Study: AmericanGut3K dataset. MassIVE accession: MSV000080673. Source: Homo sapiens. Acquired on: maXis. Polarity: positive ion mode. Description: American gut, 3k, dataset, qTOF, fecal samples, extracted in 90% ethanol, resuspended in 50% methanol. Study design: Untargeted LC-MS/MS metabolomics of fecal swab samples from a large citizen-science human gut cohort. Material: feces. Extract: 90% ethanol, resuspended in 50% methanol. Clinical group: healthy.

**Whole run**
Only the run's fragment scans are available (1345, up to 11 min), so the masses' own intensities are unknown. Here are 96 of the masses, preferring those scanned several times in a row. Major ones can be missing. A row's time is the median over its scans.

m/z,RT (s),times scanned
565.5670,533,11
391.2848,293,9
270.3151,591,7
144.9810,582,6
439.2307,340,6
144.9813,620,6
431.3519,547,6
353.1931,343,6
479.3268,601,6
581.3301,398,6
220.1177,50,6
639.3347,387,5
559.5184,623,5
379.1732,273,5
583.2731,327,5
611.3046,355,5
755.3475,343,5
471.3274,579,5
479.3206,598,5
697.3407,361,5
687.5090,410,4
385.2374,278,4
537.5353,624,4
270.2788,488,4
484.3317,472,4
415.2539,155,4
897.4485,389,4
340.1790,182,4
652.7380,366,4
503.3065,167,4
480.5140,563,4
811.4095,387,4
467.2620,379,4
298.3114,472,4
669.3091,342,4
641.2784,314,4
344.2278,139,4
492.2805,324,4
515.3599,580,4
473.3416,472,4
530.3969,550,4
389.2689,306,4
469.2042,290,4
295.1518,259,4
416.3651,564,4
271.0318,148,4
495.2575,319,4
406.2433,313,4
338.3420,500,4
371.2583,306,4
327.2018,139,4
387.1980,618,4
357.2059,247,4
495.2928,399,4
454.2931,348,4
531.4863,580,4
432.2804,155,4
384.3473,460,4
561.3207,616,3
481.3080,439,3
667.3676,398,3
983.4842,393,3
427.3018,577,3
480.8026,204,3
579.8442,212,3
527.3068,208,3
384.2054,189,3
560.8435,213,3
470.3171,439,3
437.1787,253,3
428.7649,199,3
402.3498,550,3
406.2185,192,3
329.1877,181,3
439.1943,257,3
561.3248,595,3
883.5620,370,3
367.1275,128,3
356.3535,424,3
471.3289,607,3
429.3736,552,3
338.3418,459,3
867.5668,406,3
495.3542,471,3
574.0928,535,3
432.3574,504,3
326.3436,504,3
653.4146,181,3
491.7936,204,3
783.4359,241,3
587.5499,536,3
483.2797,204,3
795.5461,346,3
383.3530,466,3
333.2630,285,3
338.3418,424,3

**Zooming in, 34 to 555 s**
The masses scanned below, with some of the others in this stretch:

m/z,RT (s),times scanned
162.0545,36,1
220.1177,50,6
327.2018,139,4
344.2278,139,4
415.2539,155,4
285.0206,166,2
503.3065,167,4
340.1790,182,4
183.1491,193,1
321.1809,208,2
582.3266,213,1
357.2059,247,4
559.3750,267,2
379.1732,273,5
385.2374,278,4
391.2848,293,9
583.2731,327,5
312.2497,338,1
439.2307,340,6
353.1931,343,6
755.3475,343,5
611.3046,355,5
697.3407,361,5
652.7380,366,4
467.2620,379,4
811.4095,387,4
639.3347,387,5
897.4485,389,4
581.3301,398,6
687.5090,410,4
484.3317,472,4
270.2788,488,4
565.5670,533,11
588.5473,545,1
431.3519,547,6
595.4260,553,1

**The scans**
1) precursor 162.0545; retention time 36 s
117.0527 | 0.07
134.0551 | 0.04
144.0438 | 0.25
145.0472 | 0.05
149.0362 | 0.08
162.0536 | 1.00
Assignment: Likely formula C9H7NO2 ([M+H]+, ion C9H8NO2+).
Structure candidates for C9H7NO2 [M+H]+, most likely first:
- 2,8-Quinolinediol, O=c1ccc2cccc(O)c2[nH]1, p=0.28
- 2,4-Quinolinediol, Oc1cc(O)c2ccccc2n1, p=0.08
- 7-hydroxy-1H-quinolin-2-one, O=c1ccc2ccc(O)cc2[nH]1, p=0.06
- quinoline-2,6-diol, Oc1ccc2nc(O)ccc2c1, p=0.05
- 3-hydroxy-1H-quinolin-2-one, O=c1[nH]c2ccccc2cc1O, p=0.05
- something else, p=0.48
Peak assignments:
- 144.0438 C9H6NO+ loss of H2O
- 162.0536 C9H8NO2+ precursor

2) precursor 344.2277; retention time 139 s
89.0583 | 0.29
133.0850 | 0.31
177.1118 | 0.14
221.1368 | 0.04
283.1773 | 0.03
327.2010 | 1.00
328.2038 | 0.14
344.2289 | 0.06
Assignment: heptaethylene glycol, OCCOCCOCCOCCOCCOCCOCCO; C14H30O8, [M+NH4]+. No standard was run. Class: Organooxygen compounds.
Structure candidates for C14H30O8 [M+NH4]+, most likely first:
- heptaethylene glycol, OCCOCCOCCOCCOCCOCCOCCO, p=0.97
- something else, p=0.03
Peak assignments:
- 133.0850 C6H13O3+ (piece *CCOCCOCCO)
- 177.1118 C8H17O4+ (piece *CCOCCOCCOCCO)
- 327.2010 C14H31O8+ loss of NH3
- 344.2289 C14H34NO8+ precursor

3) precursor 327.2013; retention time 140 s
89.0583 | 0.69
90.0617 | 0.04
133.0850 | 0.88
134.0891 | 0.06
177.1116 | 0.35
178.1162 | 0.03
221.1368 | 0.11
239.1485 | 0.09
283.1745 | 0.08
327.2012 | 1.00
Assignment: Comes out with scan 2, and the two masses fit one molecule, C14H30O8, as [M+NH4]+ there and [M+H]+ here. heptaethylene glycol, OCCOCCOCCOCCOCCOCCOCCO; C14H30O8, [M+H]+. No standard was run. Class: Organooxygen compounds.
Structure candidates for C14H30O8 [M+H]+, most likely first:
- heptaethylene glycol, OCCOCCOCCOCCOCCOCCOCCO, p=0.96
- something else, p=0.04
Peak assignments:
- 133.0850 C6H13O3+ (piece *CCOCCOCCO)
- 177.1116 C8H17O4+ (piece *CCOCCOCCOCCO)
- 221.1368 C10H21O5+ (piece *CCOCCOCCOCCOCCO)
- 239.1485 C10H23O6+ (piece *OCCOCCOCCOCCOCCO)
- 283.1745 C12H27O7+ loss of C2H4O
- 327.2012 C14H31O8+ precursor

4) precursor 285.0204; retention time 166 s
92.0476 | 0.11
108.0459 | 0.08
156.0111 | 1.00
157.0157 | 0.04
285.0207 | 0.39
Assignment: Sulfachloropyridazine, Nc1ccc(S(=O)(=O)Nc2ccc(Cl)nn2)cc1; C10H9ClN4O2S, [M+H]+. No standard was run. Class: Benzene and substituted derivatives.
Structure candidates for C10H9ClN4O2S [M+H]+, most likely first:
- Sulfachloropyridazine, Nc1ccc(S(=O)(=O)Nc2ccc(Cl)nn2)cc1, p=0.90
- Sulfaclozine, Nc1ccc(S(=O)(=O)Nc2cncc(Cl)n2)cc1, p=0.04
- something else, p=0.06
Peak assignments:
- 156.0111 C6H6NO2S+ (piece *S(=O)(=O)c1ccc(N)cc1)
- 285.0207 C10H10ClN4O2S+ precursor

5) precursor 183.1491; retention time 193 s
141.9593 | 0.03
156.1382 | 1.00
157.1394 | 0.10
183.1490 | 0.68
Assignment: Likely formula C10H18N2O ([M+H]+, ion C10H19N2O+).
Peak assignments:
- 156.1382 C9H18NO+ loss of HCN
- 183.1490 C10H19N2O+ precursor

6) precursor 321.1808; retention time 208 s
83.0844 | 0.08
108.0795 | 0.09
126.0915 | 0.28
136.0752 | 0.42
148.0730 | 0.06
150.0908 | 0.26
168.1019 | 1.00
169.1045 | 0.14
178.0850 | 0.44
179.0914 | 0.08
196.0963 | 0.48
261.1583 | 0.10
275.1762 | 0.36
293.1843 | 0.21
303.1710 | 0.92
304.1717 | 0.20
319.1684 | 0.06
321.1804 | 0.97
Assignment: Likely formula C17H24N2O4 ([M+H]+, ion C17H25N2O4+).
Peak assignments:
- 83.0844 C6H11+
- 126.0915 C7H12NO+
- 136.0752 C8H10NO+
- 150.0908 C9H12NO+
- 168.1019 C9H14NO2+
- 178.0850 C10H12NO2+
- 196.0963 C10H14NO3+
- 261.1583 C15H21N2O2+ loss of C2H4O2
- 275.1762 C16H23N2O2+ loss of CH2O2
- 293.1843 C16H25N2O3+ loss of CO
- 303.1710 C17H23N2O3+ loss of H2O
- 321.1804 C17H25N2O4+ precursor

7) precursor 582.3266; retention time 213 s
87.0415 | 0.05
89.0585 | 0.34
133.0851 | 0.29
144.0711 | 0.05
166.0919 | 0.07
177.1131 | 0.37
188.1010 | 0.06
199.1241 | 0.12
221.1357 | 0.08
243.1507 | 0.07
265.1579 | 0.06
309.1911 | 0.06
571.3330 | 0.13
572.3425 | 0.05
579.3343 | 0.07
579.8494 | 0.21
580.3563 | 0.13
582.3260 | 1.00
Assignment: By mass alone: 89.0585 C4H9O2+. No formula scored well. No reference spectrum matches.

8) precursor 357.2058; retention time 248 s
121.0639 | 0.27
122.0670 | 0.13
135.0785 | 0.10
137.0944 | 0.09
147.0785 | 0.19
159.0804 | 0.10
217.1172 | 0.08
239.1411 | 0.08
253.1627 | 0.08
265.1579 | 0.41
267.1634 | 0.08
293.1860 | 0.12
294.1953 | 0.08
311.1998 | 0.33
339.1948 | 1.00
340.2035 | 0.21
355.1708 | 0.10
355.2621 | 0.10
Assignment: Composition C22H29O4+; not identified further.
Peak assignments:
- 121.0639 C8H9O+
- 159.0804 C11H11O+
- 239.1411 C17H19O+
- 265.1579 C19H21O+ loss of C3H8O3
- 311.1998 C21H27O2+ loss of CH2O2
- 339.1948 C22H27O3+ loss of H2O
- 340.2035 C22H28O3+•

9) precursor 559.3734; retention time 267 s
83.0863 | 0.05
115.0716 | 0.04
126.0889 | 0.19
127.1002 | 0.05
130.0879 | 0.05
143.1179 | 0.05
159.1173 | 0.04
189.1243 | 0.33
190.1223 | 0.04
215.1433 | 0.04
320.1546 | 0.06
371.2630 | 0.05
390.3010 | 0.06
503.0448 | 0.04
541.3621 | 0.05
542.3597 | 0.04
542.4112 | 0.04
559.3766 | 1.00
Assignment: Neutral losses: H2O to 541.3621. By mass alone: 159.1173 C12H15+, 143.1179 C7H15N2O+, 83.0863 C6H11+. No formula scored well. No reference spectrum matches.

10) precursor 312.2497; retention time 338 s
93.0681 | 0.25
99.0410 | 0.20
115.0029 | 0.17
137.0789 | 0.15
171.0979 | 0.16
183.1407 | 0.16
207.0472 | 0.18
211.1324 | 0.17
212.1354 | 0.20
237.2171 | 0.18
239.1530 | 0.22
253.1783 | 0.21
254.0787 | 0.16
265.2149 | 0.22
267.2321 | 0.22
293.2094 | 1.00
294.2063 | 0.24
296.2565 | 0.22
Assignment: Neutral losses: C2H5NO2 to 237.2171. No formula scored well. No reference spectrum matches.

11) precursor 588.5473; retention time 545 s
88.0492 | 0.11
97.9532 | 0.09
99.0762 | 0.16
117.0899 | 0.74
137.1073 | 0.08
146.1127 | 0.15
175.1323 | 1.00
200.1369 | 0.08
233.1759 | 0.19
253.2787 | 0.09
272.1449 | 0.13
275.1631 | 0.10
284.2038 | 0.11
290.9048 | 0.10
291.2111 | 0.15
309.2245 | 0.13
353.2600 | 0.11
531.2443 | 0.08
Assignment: By mass alone: 137.1073 C8H13N2+. Formula candidates: C35H75NO3P+ 0.08. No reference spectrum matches.

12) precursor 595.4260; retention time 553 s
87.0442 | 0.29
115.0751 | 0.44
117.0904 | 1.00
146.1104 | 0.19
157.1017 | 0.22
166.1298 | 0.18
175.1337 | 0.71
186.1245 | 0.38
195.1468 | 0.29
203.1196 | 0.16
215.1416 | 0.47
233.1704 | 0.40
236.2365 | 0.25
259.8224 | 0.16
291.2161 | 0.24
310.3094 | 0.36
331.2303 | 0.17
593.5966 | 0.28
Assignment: By mass alone: 157.1017 C12H13+, 87.0442 C4H7O2+. No formula scored well. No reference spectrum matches.

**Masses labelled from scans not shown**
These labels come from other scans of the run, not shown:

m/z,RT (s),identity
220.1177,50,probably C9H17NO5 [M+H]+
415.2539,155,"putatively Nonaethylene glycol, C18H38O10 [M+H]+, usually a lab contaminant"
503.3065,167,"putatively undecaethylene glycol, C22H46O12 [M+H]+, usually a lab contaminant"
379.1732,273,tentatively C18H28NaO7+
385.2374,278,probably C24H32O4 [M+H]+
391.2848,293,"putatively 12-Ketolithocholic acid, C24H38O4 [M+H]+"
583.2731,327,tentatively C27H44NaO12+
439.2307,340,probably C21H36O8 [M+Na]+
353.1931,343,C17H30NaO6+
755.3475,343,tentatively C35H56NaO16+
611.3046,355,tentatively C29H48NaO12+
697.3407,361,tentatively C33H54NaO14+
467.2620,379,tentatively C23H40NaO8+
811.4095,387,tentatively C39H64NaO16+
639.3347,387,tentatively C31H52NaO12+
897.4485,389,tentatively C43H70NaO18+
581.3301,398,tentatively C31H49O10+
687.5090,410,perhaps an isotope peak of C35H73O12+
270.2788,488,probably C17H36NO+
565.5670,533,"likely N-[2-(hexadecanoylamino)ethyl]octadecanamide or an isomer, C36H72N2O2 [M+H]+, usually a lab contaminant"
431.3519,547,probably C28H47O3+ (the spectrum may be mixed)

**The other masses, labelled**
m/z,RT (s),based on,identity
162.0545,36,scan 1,probably C9H7NO2 [M+H]+
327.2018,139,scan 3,"heptaethylene glycol, C14H30O8 [M+H]+, usually a lab contaminant"
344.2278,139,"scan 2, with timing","probably [M+NH4]+ of the molecule that gives 327.2018 (heptaethylene glycol), usually a lab contaminant"
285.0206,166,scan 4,"Sulfachloropyridazine, C10H9ClN4O2S [M+H]+, often an added standard"
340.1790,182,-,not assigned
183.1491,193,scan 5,probably C10H18N2O [M+H]+
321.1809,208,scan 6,probably C17H24N2O4 [M+H]+
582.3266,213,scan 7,not assigned
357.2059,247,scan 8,C22H29O4+
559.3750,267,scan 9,not assigned
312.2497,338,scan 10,not assigned
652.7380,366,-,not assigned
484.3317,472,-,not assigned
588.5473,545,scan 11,not assigned
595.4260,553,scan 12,not assigned

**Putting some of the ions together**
- At 139 s, 2 masses probably come from one molecule, heptaethylene glycol (C14H30O8), usually a lab contaminant: 327.2018 [M+H]+ and 344.2278 [M+NH4]+.